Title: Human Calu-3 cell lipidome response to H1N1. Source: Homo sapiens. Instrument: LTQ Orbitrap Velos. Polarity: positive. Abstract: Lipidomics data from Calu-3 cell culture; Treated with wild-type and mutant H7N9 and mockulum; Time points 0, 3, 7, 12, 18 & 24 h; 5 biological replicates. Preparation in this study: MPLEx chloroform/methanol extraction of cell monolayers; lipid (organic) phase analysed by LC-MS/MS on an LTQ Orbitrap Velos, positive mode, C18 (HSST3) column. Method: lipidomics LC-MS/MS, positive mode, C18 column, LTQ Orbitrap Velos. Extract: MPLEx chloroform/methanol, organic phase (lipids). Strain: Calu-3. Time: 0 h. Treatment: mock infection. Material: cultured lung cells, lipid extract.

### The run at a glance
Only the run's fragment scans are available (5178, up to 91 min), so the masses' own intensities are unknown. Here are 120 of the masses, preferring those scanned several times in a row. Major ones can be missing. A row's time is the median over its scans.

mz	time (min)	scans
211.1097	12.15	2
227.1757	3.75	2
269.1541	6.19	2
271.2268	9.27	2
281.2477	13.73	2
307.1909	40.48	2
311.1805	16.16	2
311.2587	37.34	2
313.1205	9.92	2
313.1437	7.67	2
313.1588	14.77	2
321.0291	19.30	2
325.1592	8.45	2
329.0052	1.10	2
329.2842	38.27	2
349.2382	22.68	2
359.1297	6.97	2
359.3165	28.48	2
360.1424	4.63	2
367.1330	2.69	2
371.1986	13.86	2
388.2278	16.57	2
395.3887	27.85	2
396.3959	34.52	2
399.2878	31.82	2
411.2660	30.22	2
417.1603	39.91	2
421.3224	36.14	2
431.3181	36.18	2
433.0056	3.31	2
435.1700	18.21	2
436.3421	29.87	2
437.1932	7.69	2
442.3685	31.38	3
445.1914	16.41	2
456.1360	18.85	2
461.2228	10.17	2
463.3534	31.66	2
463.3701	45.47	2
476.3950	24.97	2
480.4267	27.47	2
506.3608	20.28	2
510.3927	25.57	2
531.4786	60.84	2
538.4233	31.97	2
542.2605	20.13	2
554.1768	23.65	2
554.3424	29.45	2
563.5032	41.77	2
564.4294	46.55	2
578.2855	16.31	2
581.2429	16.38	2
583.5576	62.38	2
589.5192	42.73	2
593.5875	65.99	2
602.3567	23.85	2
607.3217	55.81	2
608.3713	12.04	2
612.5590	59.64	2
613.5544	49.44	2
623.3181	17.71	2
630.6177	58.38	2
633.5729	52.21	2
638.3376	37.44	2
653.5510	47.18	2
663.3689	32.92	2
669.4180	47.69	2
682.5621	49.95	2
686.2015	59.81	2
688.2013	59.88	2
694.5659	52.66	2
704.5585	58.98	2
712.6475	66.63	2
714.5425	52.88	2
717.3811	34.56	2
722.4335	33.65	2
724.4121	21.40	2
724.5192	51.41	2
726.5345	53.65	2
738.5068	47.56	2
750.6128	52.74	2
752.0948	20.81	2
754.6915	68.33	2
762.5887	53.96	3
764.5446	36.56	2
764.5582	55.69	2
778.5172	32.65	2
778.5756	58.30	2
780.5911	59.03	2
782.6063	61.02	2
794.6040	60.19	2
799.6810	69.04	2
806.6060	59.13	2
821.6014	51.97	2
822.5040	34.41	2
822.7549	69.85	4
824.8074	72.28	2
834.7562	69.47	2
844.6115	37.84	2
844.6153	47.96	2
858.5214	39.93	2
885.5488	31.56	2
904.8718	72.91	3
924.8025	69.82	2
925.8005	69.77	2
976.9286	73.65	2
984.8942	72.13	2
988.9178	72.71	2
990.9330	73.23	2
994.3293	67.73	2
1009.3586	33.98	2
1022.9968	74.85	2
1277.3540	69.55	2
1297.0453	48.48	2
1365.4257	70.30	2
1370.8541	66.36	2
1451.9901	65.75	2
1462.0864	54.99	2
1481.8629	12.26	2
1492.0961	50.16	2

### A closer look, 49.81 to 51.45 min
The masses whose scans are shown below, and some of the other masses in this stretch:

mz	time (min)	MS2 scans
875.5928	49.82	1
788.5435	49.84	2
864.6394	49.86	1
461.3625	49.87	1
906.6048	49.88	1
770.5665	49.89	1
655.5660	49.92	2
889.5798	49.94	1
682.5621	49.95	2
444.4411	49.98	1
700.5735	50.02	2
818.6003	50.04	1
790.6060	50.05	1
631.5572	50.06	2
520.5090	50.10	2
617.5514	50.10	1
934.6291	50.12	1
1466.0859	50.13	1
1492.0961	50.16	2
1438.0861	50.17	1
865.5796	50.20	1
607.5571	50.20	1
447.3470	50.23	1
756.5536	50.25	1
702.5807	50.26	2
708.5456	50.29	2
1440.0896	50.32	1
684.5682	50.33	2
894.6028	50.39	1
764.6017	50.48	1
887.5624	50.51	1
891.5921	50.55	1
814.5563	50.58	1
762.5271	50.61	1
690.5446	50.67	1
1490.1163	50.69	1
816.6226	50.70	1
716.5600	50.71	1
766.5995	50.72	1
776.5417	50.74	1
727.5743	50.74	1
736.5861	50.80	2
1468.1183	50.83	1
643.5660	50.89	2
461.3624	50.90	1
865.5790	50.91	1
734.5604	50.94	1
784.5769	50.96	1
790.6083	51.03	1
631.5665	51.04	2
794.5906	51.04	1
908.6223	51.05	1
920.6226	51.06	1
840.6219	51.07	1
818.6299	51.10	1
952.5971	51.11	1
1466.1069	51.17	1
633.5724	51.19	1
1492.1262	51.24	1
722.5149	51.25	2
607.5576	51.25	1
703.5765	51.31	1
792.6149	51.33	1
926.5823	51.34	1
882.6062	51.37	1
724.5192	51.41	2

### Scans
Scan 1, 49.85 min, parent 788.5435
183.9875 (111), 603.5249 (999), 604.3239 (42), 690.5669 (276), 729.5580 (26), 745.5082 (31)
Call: Likely formula C42H78NO10P ([M+H]+, ion C42H79NO10P+). Likely class: Glycerophospholipids.
Fragment ions: 604.3239 C29H51NO10P+; 690.5669 C42H76NO6+ (H3PO4 lost)

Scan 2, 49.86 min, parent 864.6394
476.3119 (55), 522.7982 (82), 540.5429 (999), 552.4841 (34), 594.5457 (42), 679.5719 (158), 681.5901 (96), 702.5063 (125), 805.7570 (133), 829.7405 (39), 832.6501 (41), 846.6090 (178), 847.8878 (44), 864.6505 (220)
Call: Tentative composition C46H90NO13+. A better scan would help confirm this.

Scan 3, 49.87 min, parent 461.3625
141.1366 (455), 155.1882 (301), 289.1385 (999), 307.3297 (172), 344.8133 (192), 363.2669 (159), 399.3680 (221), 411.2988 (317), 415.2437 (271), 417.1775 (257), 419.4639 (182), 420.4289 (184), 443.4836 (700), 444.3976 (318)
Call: Tentative composition C29H49O4+. A better scan would help confirm this. Some main peaks are unassigned, so the spectrum may be mixed.

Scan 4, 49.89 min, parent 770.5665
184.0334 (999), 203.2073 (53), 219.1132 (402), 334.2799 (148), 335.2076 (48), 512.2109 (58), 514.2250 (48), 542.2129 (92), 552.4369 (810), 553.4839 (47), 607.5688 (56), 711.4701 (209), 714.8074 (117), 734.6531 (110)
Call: Tentative composition C43H81NO8P+. A better scan would help confirm this.

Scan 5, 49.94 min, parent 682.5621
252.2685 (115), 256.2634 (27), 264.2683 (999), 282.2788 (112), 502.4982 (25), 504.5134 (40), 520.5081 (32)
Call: Likely formula C40H77NO8 ([M+H-H2O]+, ion C40H76NO7+).
Fragment ions: 252.2685 C17H34N+; 264.2683 C18H34N+; 282.2788 C18H36NO+

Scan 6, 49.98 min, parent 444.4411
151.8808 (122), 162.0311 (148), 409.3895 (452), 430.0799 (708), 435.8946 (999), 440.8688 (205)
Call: Tentative composition C27H58NO3+. A better scan would help confirm this.

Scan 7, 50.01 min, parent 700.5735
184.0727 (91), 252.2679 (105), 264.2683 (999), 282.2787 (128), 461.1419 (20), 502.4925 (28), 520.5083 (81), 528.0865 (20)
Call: The fragments point to hexosylceramide: HexCer 18:1;O2/16:0, C40H77NO8, [M+H]+.
Fragment ions: 252.2679 C17H34N+; 264.2683 C18H34N+; 282.2787 C18H36NO+; 520.5083 C34H66NO2+

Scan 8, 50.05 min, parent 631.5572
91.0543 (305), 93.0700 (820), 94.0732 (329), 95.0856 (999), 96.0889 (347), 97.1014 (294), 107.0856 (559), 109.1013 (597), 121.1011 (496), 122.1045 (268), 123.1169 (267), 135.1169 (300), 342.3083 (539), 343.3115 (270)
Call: By mass alone: 135.1169 C10H15+, 123.1169 C9H15+, 121.1011 C9H13+, 109.1013 C8H13+, 107.0856 C8H11+, 97.1014 C7H13+, 95.0856 C7H11+, 93.0700 C7H9+, 91.0543 C7H7+. Commonly read as 91.0543 (benzyl or tropylium), though other structures fit.

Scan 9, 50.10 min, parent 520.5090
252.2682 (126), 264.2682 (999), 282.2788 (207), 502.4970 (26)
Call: [M+H-H2O]+ of Cer 18:1;O2/16:0, C34H67NO3 (rule-based lipid annotation). Double-bond positions are not determined.
Fragment ions: 252.2682 C17H34N+; 264.2682 C18H34N+; 282.2788 C18H36NO+

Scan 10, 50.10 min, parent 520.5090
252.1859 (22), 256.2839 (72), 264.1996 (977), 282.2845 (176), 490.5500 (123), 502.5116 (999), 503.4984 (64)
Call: Tentative composition C34H66NO2+. Some main peaks are unassigned, so the spectrum may be mixed.

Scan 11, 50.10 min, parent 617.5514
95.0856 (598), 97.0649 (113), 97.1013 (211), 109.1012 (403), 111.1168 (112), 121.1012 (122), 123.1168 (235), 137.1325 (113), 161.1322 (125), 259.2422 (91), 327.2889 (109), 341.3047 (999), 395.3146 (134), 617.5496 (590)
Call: Tentative composition C40H73O4+.
Fragment ions: 95.0856 C7H11+; 97.0649 C6H9O+; 97.1013 C7H13+; 109.1012 C8H13+; 111.1168 C8H15+; 121.1012 C9H13+; 123.1168 C9H15+; 137.1325 C10H17+; 161.1322 C12H17+; 259.2422 C19H31+; 327.2889 C20H39O3+; 341.3047 C21H41O3+; 395.3146 C24H43O4+; 617.5496 C40H73O4+ (precursor)

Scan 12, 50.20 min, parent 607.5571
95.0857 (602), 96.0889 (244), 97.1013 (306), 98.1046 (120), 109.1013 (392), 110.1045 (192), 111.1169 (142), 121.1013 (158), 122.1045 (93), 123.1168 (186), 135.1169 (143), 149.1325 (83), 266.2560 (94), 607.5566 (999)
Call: By mass alone: 149.1325 C11H17+, 135.1169 C10H15+, 123.1168 C9H15+, 121.1013 C9H13+, 111.1169 C8H15+, 109.1013 C8H13+, 97.1013 C7H13+, 95.0857 C7H11+.

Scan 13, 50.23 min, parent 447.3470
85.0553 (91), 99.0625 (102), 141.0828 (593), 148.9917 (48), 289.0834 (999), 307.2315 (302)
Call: Tentative composition C28H47O4+. Some main peaks are unassigned, so the spectrum may be mixed.

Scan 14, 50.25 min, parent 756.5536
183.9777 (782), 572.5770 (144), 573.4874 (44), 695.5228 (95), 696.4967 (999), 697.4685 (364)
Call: Tentative formulas, best first: C40H80NNaO8P+, score 0.17.

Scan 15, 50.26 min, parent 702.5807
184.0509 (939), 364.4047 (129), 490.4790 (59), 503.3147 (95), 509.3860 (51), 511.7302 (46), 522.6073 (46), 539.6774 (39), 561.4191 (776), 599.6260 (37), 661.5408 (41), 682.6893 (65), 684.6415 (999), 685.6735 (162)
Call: Tentative composition C40H81NO6P+. A better scan would help confirm this.

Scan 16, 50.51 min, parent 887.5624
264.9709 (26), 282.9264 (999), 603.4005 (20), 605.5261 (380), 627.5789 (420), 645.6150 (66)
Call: Tentative composition C47H84O13P+. A better scan would help confirm this. Some main peaks are unassigned, so the spectrum may be mixed.

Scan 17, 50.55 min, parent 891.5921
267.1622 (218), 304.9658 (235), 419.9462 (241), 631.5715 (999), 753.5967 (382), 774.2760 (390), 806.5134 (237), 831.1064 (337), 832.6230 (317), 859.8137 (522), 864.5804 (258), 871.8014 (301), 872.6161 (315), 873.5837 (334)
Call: Precursor loses H2O to 873.5837, HCN to 864.5804.

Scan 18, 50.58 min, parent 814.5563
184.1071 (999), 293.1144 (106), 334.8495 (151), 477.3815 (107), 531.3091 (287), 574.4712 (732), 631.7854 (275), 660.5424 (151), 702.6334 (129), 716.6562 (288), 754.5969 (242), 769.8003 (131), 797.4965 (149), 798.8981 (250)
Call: Tentative composition C42H82NNaO10P+.
Fragment ions: 531.3091 C27H48O8P+

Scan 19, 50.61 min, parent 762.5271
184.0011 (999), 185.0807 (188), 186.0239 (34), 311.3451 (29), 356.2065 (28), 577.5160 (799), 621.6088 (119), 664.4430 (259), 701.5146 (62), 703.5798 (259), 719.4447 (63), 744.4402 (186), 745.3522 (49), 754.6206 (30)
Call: phosphatidylserine; PS 34:1; C40H76NO10P; [M+H]+. Sum composition; the individual chains are not resolved.
Fragment ions: 184.0011 C3H7NO6P+; 185.0807 C9H13O4+; 701.5146 C39H74O8P+ (CH3NO2 lost)

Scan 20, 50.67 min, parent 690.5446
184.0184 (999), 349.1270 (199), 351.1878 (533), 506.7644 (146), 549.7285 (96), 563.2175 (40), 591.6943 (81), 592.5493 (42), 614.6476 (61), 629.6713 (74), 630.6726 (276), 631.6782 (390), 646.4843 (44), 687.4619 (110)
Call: Tentative composition C38H77NO7P+. A better scan would help confirm this.

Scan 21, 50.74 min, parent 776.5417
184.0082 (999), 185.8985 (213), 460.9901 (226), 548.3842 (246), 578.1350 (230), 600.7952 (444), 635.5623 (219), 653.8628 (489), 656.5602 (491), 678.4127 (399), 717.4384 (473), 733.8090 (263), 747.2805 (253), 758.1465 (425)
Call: Tentative composition C41H79NO10P+. A better scan would help confirm this.

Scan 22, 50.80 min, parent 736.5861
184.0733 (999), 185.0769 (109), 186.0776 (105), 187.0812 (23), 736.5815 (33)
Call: Tentatively the lipid PC O-32:0;O (C40H82NO8P, [M+H]+).
Fragment ions: 184.0733 C5H15NO4P+; 736.5815 C40H83NO8P+ (precursor)

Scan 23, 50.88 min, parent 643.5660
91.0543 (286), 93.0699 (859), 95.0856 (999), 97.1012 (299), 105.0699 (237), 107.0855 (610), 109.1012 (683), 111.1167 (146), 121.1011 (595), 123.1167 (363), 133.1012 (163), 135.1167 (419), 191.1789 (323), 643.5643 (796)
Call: Tentative composition C42H75O4+.
Fragment ions: 91.0543 C7H7+; 93.0699 C7H9+; 95.0856 C7H11+; 97.1012 C7H13+; 105.0699 C8H9+; 107.0855 C8H11+; 109.1012 C8H13+; 111.1167 C8H15+; 121.1011 C9H13+; 123.1167 C9H15+; 133.1012 C10H13+; 135.1167 C10H15+; 191.1789 C14H23+; 643.5643 C42H75O4+ (precursor)

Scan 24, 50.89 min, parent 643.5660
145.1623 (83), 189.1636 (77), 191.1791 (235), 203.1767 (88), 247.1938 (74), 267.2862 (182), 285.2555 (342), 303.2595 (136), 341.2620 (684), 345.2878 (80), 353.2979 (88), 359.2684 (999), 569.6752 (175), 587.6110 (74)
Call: Tentative composition C42H75O4+.

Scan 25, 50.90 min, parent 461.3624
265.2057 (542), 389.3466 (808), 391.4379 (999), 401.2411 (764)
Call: Tentative composition C29H49O4+.

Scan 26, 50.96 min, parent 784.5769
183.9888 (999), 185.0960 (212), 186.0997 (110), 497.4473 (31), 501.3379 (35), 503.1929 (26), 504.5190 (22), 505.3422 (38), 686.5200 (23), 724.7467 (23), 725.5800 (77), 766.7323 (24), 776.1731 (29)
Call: Tentative composition C44H81NO8P+. The selected precursor is its M+2 isotope peak.

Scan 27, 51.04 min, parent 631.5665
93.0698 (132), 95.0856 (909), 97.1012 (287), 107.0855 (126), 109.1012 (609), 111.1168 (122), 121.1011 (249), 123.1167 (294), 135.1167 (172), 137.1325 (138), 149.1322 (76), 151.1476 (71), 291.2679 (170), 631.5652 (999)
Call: Tentative composition C41H75O4+.
Fragment ions: 93.0698 C7H9+; 95.0856 C7H11+; 97.1012 C7H13+; 107.0855 C8H11+; 109.1012 C8H13+; 111.1168 C8H15+; 121.1011 C9H13+; 123.1167 C9H15+; 135.1167 C10H15+; 137.1325 C10H17+; 149.1322 C11H17+; 151.1476 C11H19+; 291.2679 C20H35O+; 631.5652 C41H75O4+ (precursor)

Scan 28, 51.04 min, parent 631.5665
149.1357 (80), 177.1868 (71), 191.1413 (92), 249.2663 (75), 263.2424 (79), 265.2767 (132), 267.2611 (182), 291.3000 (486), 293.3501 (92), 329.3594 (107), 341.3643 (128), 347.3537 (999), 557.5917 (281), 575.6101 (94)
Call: Tentative composition C41H75O4+.

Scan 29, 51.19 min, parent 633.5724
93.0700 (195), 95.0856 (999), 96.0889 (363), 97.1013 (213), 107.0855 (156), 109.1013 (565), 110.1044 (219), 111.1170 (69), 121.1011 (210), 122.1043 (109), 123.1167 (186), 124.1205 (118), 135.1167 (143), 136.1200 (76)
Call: By mass alone: 135.1167 C10H15+, 123.1167 C9H15+, 121.1011 C9H13+, 111.1170 C8H15+, 109.1013 C8H13+, 107.0855 C8H11+, 97.1013 C7H13+, 95.0856 C7H11+, 93.0700 C7H9+.

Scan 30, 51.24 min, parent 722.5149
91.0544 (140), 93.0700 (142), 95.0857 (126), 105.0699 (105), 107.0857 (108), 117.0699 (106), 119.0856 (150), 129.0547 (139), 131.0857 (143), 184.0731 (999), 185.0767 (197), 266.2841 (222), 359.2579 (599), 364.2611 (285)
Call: The ion is C41H73NO7P+.
Fragment ions: 91.0544 C7H7+; 93.0700 C7H9+; 95.0857 C7H11+; 105.0699 C8H9+; 107.0857 C8H11+; 117.0699 C9H9+; 119.0856 C9H11+; 129.0547 C6H9O3+; 131.0857 C10H11+; 184.0731 C5H15NO4P+; 266.2841 C18H36N+; 359.2579 C23H35O3+; 364.2611 C18H39NO4P+

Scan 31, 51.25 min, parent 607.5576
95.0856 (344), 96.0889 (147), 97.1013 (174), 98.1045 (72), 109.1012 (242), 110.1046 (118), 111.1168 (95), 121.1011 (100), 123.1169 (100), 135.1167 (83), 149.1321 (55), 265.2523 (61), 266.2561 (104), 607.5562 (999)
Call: By mass alone: 149.1321 C11H17+, 135.1167 C10H15+, 123.1169 C9H15+, 121.1011 C9H13+, 111.1168 C8H15+, 109.1012 C8H13+, 97.1013 C7H13+, 95.0856 C7H11+.

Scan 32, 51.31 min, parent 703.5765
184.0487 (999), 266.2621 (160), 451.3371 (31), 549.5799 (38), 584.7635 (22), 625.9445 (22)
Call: Tentative composition C39H80N2O6P+.

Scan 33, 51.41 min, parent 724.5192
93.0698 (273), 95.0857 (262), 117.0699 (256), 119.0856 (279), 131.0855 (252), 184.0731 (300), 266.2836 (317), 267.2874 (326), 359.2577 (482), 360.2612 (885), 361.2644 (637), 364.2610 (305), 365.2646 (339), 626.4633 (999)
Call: Tentative composition C41H73NO7P+. The selected precursor is its M+2 isotope peak.

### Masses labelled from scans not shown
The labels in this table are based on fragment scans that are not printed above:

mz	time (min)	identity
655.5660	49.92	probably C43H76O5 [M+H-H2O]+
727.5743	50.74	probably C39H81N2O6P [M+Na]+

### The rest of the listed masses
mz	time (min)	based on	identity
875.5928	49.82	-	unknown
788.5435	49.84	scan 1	probably C42H78NO10P [M+H]+
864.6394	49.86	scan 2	tentatively C46H90NO13+
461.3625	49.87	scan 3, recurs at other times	tentatively C29H49O4+ (the spectrum may be mixed) (perhaps background, or a peak's tail)
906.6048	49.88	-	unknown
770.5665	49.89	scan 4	tentatively C43H81NO8P+
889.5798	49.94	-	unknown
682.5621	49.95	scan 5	probably C40H77NO8 [M+H-H2O]+
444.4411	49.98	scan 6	tentatively C27H58NO3+
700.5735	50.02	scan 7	HexCer 18:1;O2/16:0, C40H77NO8 [M+H]+
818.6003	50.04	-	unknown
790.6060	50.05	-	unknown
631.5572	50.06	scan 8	unknown
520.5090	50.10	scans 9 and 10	Cer 18:1;O2/16:0, C34H67NO3 [M+H-H2O]+
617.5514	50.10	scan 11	tentatively C40H73O4+
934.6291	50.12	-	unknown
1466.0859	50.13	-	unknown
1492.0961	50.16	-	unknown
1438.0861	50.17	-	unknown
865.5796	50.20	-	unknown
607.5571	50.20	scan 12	unknown
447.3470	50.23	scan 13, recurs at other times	tentatively C28H47O4+ (the spectrum may be mixed) (perhaps background, or a peak's tail)
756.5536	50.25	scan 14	unknown
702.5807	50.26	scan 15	tentatively C40H81NO6P+
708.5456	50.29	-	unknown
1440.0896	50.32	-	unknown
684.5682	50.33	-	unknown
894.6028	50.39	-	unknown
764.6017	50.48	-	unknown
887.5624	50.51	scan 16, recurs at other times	tentatively C47H84O13P+ (the spectrum may be mixed) (perhaps background, or a peak's tail)
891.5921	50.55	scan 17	unknown
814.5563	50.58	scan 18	tentatively C42H82NNaO10P+
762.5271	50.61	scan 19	PS 34:1, C40H76NO10P [M+H]+
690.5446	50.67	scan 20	tentatively C38H77NO7P+
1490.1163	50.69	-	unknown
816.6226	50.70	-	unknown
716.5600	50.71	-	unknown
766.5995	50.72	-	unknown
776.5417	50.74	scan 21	tentatively C41H79NO10P+
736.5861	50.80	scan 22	tentatively PC O-32:0;O, C40H82NO8P [M+H]+
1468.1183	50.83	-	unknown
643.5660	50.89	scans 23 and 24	tentatively C42H75O4+
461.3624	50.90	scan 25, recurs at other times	tentatively C29H49O4+ (perhaps background, or a peak's tail)
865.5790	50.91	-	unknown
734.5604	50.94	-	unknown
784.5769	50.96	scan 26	perhaps an isotope peak of C44H81NO8P+
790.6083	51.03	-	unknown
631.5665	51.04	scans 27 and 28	tentatively C41H75O4+
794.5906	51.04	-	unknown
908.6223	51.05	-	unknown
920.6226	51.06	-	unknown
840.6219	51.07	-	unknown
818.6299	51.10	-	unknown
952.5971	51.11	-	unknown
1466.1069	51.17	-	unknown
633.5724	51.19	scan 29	unknown
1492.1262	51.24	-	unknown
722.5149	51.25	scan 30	C41H73NO7P+
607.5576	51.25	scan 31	unknown
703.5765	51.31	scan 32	tentatively C39H80N2O6P+
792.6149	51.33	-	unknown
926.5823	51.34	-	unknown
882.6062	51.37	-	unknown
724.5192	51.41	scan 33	perhaps an isotope peak of C41H73NO7P+